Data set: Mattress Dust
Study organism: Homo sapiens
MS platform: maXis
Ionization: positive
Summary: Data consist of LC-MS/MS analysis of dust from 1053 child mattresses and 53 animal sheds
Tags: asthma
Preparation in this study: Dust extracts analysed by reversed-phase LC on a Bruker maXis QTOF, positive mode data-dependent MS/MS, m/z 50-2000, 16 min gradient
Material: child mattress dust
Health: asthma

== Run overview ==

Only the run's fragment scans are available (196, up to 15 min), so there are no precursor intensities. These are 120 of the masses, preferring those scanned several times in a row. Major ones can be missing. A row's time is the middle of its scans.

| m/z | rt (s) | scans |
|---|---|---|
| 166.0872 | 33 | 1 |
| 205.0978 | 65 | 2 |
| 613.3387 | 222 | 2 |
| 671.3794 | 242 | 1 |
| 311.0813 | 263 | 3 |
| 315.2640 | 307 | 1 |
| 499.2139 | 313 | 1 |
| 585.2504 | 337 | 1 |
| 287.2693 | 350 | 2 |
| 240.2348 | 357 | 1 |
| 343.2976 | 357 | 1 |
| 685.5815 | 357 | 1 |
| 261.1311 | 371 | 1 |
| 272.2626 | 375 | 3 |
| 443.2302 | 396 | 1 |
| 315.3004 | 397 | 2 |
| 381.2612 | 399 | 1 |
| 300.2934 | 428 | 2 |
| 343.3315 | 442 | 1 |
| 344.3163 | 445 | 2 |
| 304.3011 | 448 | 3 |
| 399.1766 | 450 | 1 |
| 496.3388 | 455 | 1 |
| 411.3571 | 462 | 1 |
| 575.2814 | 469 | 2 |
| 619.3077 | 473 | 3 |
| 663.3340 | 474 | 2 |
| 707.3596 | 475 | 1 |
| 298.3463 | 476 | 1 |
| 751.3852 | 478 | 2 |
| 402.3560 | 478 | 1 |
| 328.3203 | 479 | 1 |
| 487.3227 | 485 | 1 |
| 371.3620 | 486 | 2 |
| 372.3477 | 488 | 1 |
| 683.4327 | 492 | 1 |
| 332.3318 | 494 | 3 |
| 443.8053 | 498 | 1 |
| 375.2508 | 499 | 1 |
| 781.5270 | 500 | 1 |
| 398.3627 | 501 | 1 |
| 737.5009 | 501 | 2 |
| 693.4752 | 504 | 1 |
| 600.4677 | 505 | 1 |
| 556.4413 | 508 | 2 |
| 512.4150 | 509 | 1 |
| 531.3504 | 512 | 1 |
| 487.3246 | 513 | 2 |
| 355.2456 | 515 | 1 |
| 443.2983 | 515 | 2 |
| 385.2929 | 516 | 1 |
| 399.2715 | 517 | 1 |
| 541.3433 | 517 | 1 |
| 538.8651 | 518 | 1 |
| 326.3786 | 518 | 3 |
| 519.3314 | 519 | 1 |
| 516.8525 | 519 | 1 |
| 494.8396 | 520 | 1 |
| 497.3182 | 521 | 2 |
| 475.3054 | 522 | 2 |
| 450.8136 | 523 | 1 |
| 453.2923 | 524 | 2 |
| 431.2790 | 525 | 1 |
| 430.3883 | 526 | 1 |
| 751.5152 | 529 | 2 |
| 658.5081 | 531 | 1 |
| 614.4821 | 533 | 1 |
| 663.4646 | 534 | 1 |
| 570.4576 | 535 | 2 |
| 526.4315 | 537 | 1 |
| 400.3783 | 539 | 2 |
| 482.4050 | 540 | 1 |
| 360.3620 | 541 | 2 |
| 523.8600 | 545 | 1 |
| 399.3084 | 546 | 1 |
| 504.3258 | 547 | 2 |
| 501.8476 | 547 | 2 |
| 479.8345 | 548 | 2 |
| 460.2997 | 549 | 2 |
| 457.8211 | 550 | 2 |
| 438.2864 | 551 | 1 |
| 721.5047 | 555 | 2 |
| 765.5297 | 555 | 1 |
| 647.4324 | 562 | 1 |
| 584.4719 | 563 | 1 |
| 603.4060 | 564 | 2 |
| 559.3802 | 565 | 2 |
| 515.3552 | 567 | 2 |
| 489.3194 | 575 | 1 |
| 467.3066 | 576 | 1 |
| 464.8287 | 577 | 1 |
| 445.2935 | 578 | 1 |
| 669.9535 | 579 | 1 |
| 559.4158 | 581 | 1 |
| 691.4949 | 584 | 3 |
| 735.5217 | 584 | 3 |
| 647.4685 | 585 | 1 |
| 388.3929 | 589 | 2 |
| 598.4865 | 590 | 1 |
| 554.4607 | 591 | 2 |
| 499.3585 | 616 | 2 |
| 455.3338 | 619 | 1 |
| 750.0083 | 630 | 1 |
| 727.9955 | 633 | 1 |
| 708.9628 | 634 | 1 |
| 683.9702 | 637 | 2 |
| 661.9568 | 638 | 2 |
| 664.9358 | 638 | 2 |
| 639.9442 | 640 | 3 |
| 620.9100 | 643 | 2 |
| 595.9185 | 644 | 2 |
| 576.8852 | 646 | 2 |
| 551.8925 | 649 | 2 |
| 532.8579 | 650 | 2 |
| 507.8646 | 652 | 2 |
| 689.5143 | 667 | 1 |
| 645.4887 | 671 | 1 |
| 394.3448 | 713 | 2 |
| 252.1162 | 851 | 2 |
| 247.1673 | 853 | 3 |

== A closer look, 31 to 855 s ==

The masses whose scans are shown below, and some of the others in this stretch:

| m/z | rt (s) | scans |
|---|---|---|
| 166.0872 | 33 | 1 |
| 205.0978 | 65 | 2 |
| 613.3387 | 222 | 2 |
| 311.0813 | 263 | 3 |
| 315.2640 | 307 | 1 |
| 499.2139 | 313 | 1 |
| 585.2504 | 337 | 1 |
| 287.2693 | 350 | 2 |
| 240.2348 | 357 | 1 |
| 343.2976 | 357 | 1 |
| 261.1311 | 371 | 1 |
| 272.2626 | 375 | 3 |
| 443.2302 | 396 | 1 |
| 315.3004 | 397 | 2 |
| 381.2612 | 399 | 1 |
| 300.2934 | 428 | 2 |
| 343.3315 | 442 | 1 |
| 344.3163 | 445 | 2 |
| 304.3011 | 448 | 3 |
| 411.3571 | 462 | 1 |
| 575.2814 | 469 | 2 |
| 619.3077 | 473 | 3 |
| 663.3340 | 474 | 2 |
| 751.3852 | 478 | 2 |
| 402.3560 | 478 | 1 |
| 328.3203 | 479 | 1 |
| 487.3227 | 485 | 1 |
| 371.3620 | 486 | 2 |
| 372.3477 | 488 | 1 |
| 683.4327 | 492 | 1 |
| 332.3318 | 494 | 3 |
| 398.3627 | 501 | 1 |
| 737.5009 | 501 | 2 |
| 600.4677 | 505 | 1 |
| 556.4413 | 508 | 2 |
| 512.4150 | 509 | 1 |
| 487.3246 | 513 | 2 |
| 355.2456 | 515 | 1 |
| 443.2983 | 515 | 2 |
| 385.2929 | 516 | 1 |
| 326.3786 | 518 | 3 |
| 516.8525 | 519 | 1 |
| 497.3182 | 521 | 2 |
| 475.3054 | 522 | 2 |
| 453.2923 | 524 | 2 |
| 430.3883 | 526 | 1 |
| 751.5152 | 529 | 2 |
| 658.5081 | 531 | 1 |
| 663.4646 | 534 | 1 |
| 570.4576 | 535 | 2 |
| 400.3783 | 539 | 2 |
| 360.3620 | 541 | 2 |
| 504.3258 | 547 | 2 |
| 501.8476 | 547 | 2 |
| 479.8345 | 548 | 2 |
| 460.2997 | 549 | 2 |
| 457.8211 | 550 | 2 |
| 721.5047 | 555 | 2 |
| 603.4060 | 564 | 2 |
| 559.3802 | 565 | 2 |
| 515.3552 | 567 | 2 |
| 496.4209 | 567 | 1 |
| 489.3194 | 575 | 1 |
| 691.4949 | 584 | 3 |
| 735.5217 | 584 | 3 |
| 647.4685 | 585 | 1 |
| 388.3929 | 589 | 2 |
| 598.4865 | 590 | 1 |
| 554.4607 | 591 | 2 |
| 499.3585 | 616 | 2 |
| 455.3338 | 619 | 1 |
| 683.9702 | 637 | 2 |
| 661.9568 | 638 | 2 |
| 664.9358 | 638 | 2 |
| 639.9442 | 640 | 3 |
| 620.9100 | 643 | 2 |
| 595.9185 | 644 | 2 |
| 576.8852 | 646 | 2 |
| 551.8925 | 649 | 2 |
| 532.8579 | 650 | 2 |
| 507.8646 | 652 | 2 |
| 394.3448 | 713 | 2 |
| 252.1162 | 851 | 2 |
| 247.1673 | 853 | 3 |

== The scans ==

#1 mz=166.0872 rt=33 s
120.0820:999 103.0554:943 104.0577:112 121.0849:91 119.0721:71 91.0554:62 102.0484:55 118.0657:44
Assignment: [M+H]+ of C9H11NO2; best candidate, uncertain: Phenylalanine, NC(Cc1ccccc1)C(=O)O. Confidence 0.67.
Possible structures for C9H11NO2 [M+H]+ (probability):
  Phenylalanine, NC(Cc1ccccc1)C(=O)O (67%)
  something else (33%)
Assigned peaks:
  m/z 91.0554 C7H7+ (loss of C2H5NO2)
  m/z 103.0554 C8H7+ (loss of CH5NO2)
  m/z 118.0657 C8H8N+ (loss of CH4O2)
  m/z 120.0820 C8H10N+ (loss of CH2O2)

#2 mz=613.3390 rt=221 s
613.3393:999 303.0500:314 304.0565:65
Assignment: Ion formula C26H54NaO14+; adduct and structure open. Another ion of the same compound would help confirm this.

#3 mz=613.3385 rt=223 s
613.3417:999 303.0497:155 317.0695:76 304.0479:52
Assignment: Ion formula C26H54NaO14+; adduct and structure open. Another ion of the same compound would help confirm this.

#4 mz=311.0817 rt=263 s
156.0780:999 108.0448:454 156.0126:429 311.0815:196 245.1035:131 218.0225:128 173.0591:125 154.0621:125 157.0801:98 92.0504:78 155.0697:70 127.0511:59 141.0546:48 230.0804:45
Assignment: Likely Sulfadimethoxine, COc1cc(NS(=O)(=O)c2ccc(N)cc2)nc(OC)n1 (C12H14N4O4S, [M+H]+). Confidence 0.78. Class: Benzene and substituted derivatives.
Possible structures for C12H14N4O4S [M+H]+ (probability):
  Sulfadimethoxine, COc1cc(NS(=O)(=O)c2ccc(N)cc2)nc(OC)n1 (78%)
  sulphamoprine, COc1cc(OC)nc(NS(=O)(=O)c2ccc(N)cc2)n1 (9%)
  Sulfadoxine, COc1ncnc(NS(=O)(=O)c2ccc(N)cc2)c1OC (5%)
  something else (8%)
Assigned peaks:
  m/z 92.0504 C6H6N+ (*c1ccc(N)cc1)
  m/z 108.0448 C6H6NO+
  m/z 127.0511 C5H7N2O2+
  m/z 141.0546 C7H9O3+
  m/z 154.0621 C6H8N3O2+ (*Nc1cc(OC)nc(OC)n1)
  m/z 155.0697 C8H11O3+
  m/z 156.0126 C6H6NO2S+ (*S(=O)(=O)c1ccc(N)cc1)
  m/z 218.0225 C6H8N3O4S+ (*S(=O)(=O)Nc1cc(OC)nc(OC)n1)
  m/z 245.1035 C12H13N4O2+ (loss of H2O2S)
  m/z 311.0815 precursor

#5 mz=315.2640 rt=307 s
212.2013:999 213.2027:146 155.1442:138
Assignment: [M+H]+ of C17H34N2O3; best candidate, uncertain: 2-[3-(decanoylamino)propyl-dimethylazaniumyl]acetate, CCCCCCCCCC(=O)NCCC[N+](C)(C)CC(=O)[O-]. Confidence 0.54.
Possible structures for C17H34N2O3 [M+H]+ (probability):
  2-[3-(decanoylamino)propyl-dimethylazaniumyl]acetate, CCCCCCCCCC(=O)NCCC[N+](C)(C)CC(=O)[O-] (54%)
  something else (46%)
Assigned peaks:
  m/z 155.1442 C10H19O+
  m/z 212.2013 C13H26NO+

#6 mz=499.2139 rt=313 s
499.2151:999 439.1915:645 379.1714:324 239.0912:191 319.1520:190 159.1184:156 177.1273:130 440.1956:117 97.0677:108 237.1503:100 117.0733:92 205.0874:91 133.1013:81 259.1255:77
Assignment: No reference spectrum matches. No formula scored well. Neutral losses: C2H4O2 to 439.1915, C6H12O6 to 319.1520.

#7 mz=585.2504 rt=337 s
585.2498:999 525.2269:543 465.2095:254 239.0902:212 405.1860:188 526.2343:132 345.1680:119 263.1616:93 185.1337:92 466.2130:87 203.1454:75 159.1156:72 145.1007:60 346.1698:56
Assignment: Best ion formula, uncertain: C26H42NaO13+. Confidence 0.73.
Assigned peaks:
  m/z 145.1007 C11H13+
  m/z 185.1337 C14H17+
  m/z 345.1680 C18H26NaO5+
  m/z 405.1860 C20H30NaO7+
  m/z 525.2269 C24H38NaO11+ (loss of C2H4O2)
  m/z 585.2498 precursor

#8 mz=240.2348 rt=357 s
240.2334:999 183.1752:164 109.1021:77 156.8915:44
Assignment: Best ion formula, uncertain: C15H30NO+. This scan alone may not settle the call. Confidence 0.85.
Assigned peaks:
  m/z 109.1021 C8H13+
  m/z 183.1752 C12H23O+ (loss of C3H7N)
  m/z 240.2334 precursor

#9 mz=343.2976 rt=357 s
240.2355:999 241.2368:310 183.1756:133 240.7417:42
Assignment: Best ion formula, uncertain: C19H39N2O3+. Another ion of the same compound would help confirm this. Some main peaks are unassigned, so the spectrum may be mixed.

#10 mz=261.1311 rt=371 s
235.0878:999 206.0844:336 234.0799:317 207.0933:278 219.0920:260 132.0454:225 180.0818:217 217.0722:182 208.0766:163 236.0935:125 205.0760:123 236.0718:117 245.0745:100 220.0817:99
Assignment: Probably not a sample metabolite as such: calcium adduct ion, CaC10H25N2OS+. Confidence 0.57.

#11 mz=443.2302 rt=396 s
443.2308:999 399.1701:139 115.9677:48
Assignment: Ion formula C28H31N2O3+; adduct and structure open. Confidence 0.98. Class: Benzopyrans. This scan alone may not settle the call.
Assigned peaks:
  m/z 399.1701 C25H23N2O3+ (loss of C3H8)
  m/z 443.2308 precursor

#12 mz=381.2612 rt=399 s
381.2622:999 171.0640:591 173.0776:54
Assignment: Best ion formula, uncertain: C20H38NaO5+. Confidence 0.67.
Assigned peaks:
  m/z 173.0776 C6H14NaO4+
  m/z 381.2622 precursor

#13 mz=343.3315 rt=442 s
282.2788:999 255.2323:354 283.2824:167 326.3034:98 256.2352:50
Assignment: Likely formula C20H42N2O2 ([M+H]+, ion C20H43N2O2+). Confidence 0.99.
Assigned peaks:
  m/z 255.2323 C16H31O2+ (loss of C4H12N2)
  m/z 282.2788 C18H36NO+ (loss of C2H7NO)
  m/z 326.3034 C20H40NO2+ (loss of NH3)

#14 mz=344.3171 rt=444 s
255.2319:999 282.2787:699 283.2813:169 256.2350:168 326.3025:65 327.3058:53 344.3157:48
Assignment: Best ion formula, uncertain: C20H42NO3+. Confidence 0.74.
Assigned peaks:
  m/z 255.2319 C16H31O2+ (loss of C4H11NO)
  m/z 282.2787 C18H36NO+ (loss of C2H6O2)
  m/z 326.3025 C20H40NO2+ (loss of H2O)
  m/z 344.3157 precursor

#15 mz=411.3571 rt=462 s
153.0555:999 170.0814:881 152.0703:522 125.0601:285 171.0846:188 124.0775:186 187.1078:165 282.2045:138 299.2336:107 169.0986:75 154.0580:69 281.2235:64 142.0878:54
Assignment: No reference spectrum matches. No formula scored well. Low-mass fragments fit 142.0878 C7H12NO2+, 124.0775 C7H10NO+.

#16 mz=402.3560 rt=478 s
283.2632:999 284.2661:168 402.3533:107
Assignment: Likely 2-hexadecanoyloxyethyl-bis(2-hydroxyethyl)-methylazanium, CCCCCCCCCCCCCCCC(=O)OCC[N+](C)(CCO)CCO or a close isomer (C23H48NO4, [M]+). Confidence 0.70.
Assigned peaks:
  m/z 283.2632 C18H35O2+
  m/z 402.3533 precursor

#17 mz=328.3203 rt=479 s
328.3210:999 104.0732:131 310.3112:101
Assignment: Ion formula C20H42NO2+; adduct and structure open. This scan alone may not settle the call.

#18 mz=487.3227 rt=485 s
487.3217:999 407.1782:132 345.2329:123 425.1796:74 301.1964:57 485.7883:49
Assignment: Ion formula C24H48NaO8+; adduct and structure open. Another ion of the same compound would help confirm this.

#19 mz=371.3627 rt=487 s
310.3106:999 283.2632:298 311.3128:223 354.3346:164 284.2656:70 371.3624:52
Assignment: Likely formula C22H46N2O2 ([M+H]+, ion C22H47N2O2+). Confidence 0.99.
Assigned peaks:
  m/z 283.2632 C18H35O2+ (loss of C4H12N2)
  m/z 310.3106 C20H40NO+ (loss of C2H7NO)
  m/z 354.3346 C22H44NO2+ (loss of NH3)
  m/z 371.3624 precursor

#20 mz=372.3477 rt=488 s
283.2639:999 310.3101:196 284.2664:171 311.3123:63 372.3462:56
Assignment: Likely formula C22H45NO3 ([M+H]+, ion C22H46NO3+). Confidence 0.82.
Possible structures for C22H46NO3 [M]+ (probability):
  2-hexadecanoyloxyethyl-(2-hydroxyethyl)-dimethylazanium, CCCCCCCCCCCCCCCC(=O)OCC[N+](C)(C)CCO (11%)
  something else (89%)
Assigned peaks:
  m/z 283.2639 C18H35O2+ (loss of C4H11NO)
  m/z 310.3101 C20H40NO+ (loss of C2H6O2)
  m/z 372.3462 precursor

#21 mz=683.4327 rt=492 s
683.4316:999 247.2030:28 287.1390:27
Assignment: [M+H]+ of C37H62O11; best candidate, uncertain: Dereplicator Identification - 26-deoxylaidlomycin, CCC(=O)OC(C(C)C(=O)O)C(C)C1OC2(CCC(C)(C3CCC(C)(C4OC(C5OC(C)(O)C(C)CC5C)CC4C)O3)O2)CC(O)C1C. This scan alone may not settle the call. Confidence 0.58.
Possible structures for C37H62O11 [M+H]+ (probability):
  Dereplicator Identification - 26-deoxylaidlomycin, CCC(=O)OC(C(C)C(=O)O)C(C)C1OC2(CCC(C)(C3CCC(C)(C4OC(C5OC(C)(O)C(C)CC5C)CC4C)O3)O2)CC(O)C1C (58%)
  CCC(=O)OC(C(C)C(=O)O)C(C)C1OC2(CCC1C)CCC(C)(C1CCC(C)(C3OC(C4OC(O)(CO)C(C)CC4C)CC3C)O1)O2 (in silico) (3%)
  something else (39%)
Assigned peaks:
  m/z 247.2030 C17H27O+
  m/z 683.4316 precursor

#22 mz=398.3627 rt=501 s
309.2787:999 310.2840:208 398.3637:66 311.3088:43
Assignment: Tentatively CCCCCCCCC=CCCCCCCCC(=O)OCC[N+](C)(C)CCO or a related isomer (C24H48NO3, [M]+). Confidence 0.58. Class: Fatty Acyls.
Assigned peaks:
  m/z 309.2787 C20H37O2+ (loss of C4H11NO)
  m/z 398.3637 precursor

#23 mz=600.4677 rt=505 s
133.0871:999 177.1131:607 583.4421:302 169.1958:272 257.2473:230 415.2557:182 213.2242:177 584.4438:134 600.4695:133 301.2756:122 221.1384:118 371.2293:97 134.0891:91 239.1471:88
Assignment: Tentatively Polidocanol, CCCCCCCCCCCCOCCOCCOCCOCCOCCOCCOCCOCCOCCO or a related isomer (C30H62O10, [M+NH4]+). Confidence 0.58. Class: Organooxygen compounds.
Assigned peaks:
  m/z 169.1958 C12H25+
  m/z 221.1384 C10H21O5+
  m/z 239.1471 C10H23O6+
  m/z 257.2473 C16H33O2+
  m/z 301.2756 C18H37O3+
  m/z 371.2293 C16H35O9+
  m/z 415.2557 C18H39O10+
  m/z 583.4421 C30H63O10+ (loss of NH3)
  m/z 600.4695 precursor

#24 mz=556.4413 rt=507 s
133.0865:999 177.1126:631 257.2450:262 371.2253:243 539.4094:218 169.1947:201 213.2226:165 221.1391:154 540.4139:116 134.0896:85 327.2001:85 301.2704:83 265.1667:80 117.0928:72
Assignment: Tentatively Octaethylene glycol monododecyl ether, CCCCCCCCCCCCOCCOCCOCCOCCOCCOCCOCCOCCO or a related isomer (C28H58O9, [M+NH4]+). Confidence 0.60. Class: Organooxygen compounds.
Assigned peaks:
  m/z 117.0928 C6H13O2+
  m/z 169.1947 C12H25+
  m/z 213.2226 C14H29O+
  m/z 221.1391 C10H21O5+
  m/z 257.2450 C16H33O2+
  m/z 301.2704 C18H37O3+
  m/z 327.2001 C14H31O8+
  m/z 371.2253 C16H35O9+
  m/z 539.4094 C28H59O9+ (loss of NH3)
  m/z 540.4139 C27H58NO9+ (loss of CH4)

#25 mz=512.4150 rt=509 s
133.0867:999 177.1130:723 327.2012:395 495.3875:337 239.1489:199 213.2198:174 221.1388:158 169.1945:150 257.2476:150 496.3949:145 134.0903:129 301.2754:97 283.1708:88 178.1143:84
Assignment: Tentatively Dodecylheptaglycol, CCCCCCCCCCCCOCCOCCOCCOCCOCCOCCOCCO or a related isomer (C26H54O8, [M+NH4]+). Confidence 0.64. Class: Organooxygen compounds.
Assigned peaks:
  m/z 169.1945 C12H25+
  m/z 213.2198 C14H29O+
  m/z 221.1388 C10H21O5+
  m/z 239.1489 C10H23O6+
  m/z 257.2476 C16H33O2+
  m/z 327.2012 C14H31O8+
  m/z 495.3875 C26H55O8+ (loss of NH3)

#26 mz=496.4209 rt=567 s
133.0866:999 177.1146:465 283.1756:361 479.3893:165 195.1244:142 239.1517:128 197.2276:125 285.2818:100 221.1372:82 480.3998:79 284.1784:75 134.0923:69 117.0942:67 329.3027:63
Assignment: Ion formula C26H58NO7+; adduct and structure open. Confidence 0.92. Class: Organooxygen compounds. This scan alone may not settle the call.
Assigned peaks:
  m/z 195.1244 C8H19O5+
  m/z 197.2276 C14H29+
  m/z 283.1756 C12H27O7+
  m/z 479.3893 C26H55O7+ (loss of NH3)

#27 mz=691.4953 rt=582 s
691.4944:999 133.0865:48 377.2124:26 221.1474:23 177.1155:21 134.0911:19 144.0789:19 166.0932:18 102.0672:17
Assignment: Best ion formula, uncertain: C35H72NaO11+. Another ion of the same compound would help confirm this.

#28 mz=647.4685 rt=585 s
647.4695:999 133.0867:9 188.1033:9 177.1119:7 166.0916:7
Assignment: Likely formula C33H68O10 ([M+Na]+, ion C33H68NaO10+). Confidence 0.86. Class: Organooxygen compounds. Another ion of the same compound would help confirm this.

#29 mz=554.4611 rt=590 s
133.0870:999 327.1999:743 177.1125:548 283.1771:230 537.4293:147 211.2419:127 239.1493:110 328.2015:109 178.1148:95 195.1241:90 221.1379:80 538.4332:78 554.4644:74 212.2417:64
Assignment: Tentatively CCCCCCCCCCCCCCCOCCOCCOCCOCCOCCOCCOCCO or a related isomer (C29H60O8, [M+NH4]+). Confidence 0.53. Class: Organooxygen compounds.
Assigned peaks:
  m/z 195.1241 C8H19O5+
  m/z 211.2419 C15H31+
  m/z 239.1493 C10H23O6+
  m/z 283.1771 C12H27O7+
  m/z 327.1999 C14H31O8+
  m/z 538.4332 C28H60NO8+ (loss of CH4)
  m/z 554.4644 precursor

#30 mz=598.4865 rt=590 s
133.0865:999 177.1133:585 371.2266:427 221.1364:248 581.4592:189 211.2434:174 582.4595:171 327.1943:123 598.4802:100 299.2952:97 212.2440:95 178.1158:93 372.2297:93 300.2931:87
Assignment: Tentatively CCCCCCCCCCCCCCCOCCOCCOCCOCCOCCOCCOCCOCCO or a related isomer (C31H64O9, [M+NH4]+). Confidence 0.51. Class: Organooxygen compounds.
Possible structures for C31H64O9 [M+NH4]+ (probability):
  CCCCCCCCCCCCCCCOCCOCCOCCOCCOCCOCCOCCOCCO (41%)
  something else (59%)
Assigned peaks:
  m/z 211.2434 C15H31+
  m/z 299.2952 C19H39O2+
  m/z 300.2931 C18H38NO2+
  m/z 371.2266 C16H35O9+
  m/z 581.4592 C31H65O9+ (loss of NH3)
  m/z 582.4595 C30H64NO9+ (loss of CH4)

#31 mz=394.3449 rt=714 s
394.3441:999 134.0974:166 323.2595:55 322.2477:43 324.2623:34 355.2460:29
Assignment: [M+H]+ of C28H43N; best candidate, uncertain: DODPA, CC(C)(C)CC(C)(C)c1ccc(Nc2ccc(C(C)(C)CC(C)(C)C)cc2)cc1. Confidence 0.70. Class: Benzene and substituted derivatives.
Possible structures for C28H43N [M+H]+ (probability):
  DODPA, CC(C)(C)CC(C)(C)c1ccc(Nc2ccc(C(C)(C)CC(C)(C)C)cc2)cc1 (70%)
  CCCCCC(C)(C)c1ccc(Nc2ccc(C(C)(C)CCCCC)cc2)cc1 (12%)
  CCC(C)(C)C(C)(C)c1ccc(Nc2ccc(C(C)(C)C(C)(C)CC)cc2)cc1 (4%)
  something else (14%)
Assigned peaks:
  m/z 134.0974 C9H12N+
  m/z 394.3441 precursor

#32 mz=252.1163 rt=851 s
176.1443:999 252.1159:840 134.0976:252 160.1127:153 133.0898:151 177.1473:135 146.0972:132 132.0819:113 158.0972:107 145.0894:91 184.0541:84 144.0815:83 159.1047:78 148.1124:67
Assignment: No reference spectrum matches. Formula candidates: C12H18N3OS+ 0.34.

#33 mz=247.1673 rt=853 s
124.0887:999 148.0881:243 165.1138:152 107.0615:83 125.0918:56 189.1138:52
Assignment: Best ion formula, uncertain: C12H19N6+. Confidence 0.74.
Assigned peaks:
  m/z 107.0615 C6H7N2+
  m/z 124.0887 C6H10N3+
  m/z 148.0881 C8H10N3+ (loss of C4H9N3)
  m/z 165.1138 C8H13N4+ (loss of C4H6N2)
  m/z 189.1138 C10H13N4+ (loss of C2H6N2)

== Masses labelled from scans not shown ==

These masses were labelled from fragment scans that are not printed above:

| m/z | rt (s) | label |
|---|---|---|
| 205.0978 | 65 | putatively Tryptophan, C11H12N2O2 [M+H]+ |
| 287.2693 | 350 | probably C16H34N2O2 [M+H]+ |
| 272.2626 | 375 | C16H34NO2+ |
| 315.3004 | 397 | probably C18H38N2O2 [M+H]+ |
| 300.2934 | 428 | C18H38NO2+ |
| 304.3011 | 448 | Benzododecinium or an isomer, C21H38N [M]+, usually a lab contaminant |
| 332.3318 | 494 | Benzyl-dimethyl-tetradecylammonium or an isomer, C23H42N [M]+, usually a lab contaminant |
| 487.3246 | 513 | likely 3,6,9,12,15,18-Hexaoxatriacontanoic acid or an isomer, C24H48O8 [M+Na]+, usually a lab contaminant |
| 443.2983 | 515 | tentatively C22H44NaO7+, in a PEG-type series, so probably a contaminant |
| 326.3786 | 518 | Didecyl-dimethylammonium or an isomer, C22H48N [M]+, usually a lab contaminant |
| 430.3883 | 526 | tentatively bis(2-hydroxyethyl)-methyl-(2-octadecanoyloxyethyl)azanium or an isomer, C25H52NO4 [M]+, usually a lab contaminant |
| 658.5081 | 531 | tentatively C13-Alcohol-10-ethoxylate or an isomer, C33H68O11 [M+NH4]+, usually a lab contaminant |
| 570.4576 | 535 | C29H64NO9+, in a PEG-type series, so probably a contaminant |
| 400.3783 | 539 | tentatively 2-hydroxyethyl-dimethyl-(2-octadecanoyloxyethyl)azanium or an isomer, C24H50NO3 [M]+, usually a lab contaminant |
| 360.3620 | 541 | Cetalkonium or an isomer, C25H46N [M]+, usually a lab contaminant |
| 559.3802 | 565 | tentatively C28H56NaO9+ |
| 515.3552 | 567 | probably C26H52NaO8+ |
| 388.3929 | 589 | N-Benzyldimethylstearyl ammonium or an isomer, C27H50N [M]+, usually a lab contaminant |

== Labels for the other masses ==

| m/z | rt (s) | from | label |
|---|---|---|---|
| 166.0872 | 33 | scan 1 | tentatively Phenylalanine, C9H11NO2 [M+H]+ |
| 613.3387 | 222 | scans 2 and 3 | probably C26H54NaO14+ |
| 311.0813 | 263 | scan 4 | likely Sulfadimethoxine, C12H14N4O4S [M+H]+, often an added standard |
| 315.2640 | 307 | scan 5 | tentatively 2-[3-(decanoylamino)propyl-dimethylazaniumyl]acetate, C17H34N2O3 [M+H]+, usually a lab contaminant |
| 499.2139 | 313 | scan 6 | unknown |
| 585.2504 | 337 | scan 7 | tentatively C26H42NaO13+ |
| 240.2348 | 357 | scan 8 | tentatively C15H30NO+ |
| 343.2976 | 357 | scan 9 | tentatively C19H39N2O3+ (the spectrum may be mixed) |
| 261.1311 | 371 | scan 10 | probably a calcium adduct ion |
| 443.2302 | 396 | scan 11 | probably C28H31N2O3+ |
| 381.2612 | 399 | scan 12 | tentatively C20H38NaO5+ |
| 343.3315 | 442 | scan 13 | probably C20H42N2O2 [M+H]+ |
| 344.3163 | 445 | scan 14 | tentatively C20H42NO3+ |
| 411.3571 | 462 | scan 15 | unknown |
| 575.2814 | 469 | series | likely an ethoxylated polymer, in a series with steps of C2H4O |
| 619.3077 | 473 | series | likely an ethoxylated polymer, in a series with steps of C2H4O |
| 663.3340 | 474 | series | likely an ethoxylated polymer, in a series with steps of C2H4O |
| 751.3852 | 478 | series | likely an ethoxylated polymer, in a series with steps of C2H4O |
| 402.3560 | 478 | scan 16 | likely 2-hexadecanoyloxyethyl-bis(2-hydroxyethyl)-methylazanium or an isomer, C23H48NO4 [M]+, usually a lab contaminant |
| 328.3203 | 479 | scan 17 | probably C20H42NO2+ |
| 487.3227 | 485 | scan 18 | probably C24H48NaO8+, in a PEG-type series, so probably a contaminant |
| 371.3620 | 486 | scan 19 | probably C22H46N2O2 [M+H]+ |
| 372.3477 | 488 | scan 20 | probably C22H45NO3 [M+H]+ |
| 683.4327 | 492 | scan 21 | tentatively Dereplicator Identification - 26-deoxylaidlomycin, C37H62O11 [M+H]+ |
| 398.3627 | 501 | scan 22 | tentatively CCCCCCCCC=CCCCCCCCC(=O)OCC[N+](C)(C)CCO or an isomer, C24H48NO3 [M]+, usually a lab contaminant |
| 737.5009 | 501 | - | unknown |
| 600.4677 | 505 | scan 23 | tentatively Polidocanol or an isomer, C30H62O10 [M+NH4]+, usually a lab contaminant |
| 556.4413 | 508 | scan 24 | tentatively Octaethylene glycol monododecyl ether or an isomer, C28H58O9 [M+NH4]+, usually a lab contaminant |
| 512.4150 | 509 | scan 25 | tentatively Dodecylheptaglycol or an isomer, C26H54O8 [M+NH4]+, usually a lab contaminant |
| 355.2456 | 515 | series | likely an ethoxylated polymer, in a series with steps of C2H4O |
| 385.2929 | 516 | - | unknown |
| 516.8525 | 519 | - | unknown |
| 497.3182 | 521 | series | likely an ethoxylated polymer, in a series with steps of C2H4O |
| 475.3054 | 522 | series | likely an ethoxylated polymer, in a series with steps of C2H4O |
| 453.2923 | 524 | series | likely an ethoxylated polymer, in a series with steps of C2H4O |
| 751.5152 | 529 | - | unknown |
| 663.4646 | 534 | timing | probably [M+Na]+ of the molecule that gives 658.5081 (tentatively C13-Alcohol-10-ethoxylate or an isomer), usually a lab contaminant |
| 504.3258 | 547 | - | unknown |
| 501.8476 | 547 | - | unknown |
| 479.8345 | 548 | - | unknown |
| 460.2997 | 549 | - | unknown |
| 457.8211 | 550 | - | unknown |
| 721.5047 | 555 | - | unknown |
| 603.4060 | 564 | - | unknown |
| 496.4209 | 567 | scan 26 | probably C26H58NO7+ |
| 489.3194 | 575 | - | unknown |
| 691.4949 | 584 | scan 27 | tentatively C35H72NaO11+ |
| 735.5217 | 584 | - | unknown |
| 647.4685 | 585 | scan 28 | probably C33H68O10 [M+Na]+ |
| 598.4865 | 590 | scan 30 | tentatively CCCCCCCCCCCCCCCOCCOCCOCCOCCOCCOCCOCCOCCO or an isomer, C31H64O9 [M+NH4]+, usually a lab contaminant |
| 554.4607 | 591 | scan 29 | tentatively CCCCCCCCCCCCCCCOCCOCCOCCOCCOCCOCCOCCO or an isomer, C29H60O8 [M+NH4]+, usually a lab contaminant |
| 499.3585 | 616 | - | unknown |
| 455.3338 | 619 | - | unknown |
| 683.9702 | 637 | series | likely an ethoxylated polymer, in a series with steps of C2H4O |
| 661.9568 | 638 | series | likely an ethoxylated polymer, in a series with steps of C2H4O |
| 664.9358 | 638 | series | likely an ethoxylated polymer, in a series with steps of C2H4O |
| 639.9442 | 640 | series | likely an ethoxylated polymer, in a series with steps of C2H4O |
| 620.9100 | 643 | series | likely an ethoxylated polymer, in a series with steps of C2H4O |
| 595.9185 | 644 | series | likely an ethoxylated polymer, in a series with steps of C2H4O |
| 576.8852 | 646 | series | likely an ethoxylated polymer, in a series with steps of C2H4O |
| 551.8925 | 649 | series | likely an ethoxylated polymer, in a series with steps of C2H4O |
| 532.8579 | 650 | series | likely an ethoxylated polymer, in a series with steps of C2H4O |
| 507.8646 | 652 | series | likely an ethoxylated polymer, in a series with steps of C2H4O |
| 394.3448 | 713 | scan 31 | tentatively DODPA, C28H43N [M+H]+, usually a lab contaminant |
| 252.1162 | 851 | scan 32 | unknown |
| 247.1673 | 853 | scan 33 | tentatively C12H19N6+ |

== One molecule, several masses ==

- At 531 s, 2 masses probably come from one molecule, tentatively C13-Alcohol-10-ethoxylate or an isomer (C33H68O11), usually a lab contaminant: 658.5081 [M+NH4]+ and 663.4646 [M+Na]+.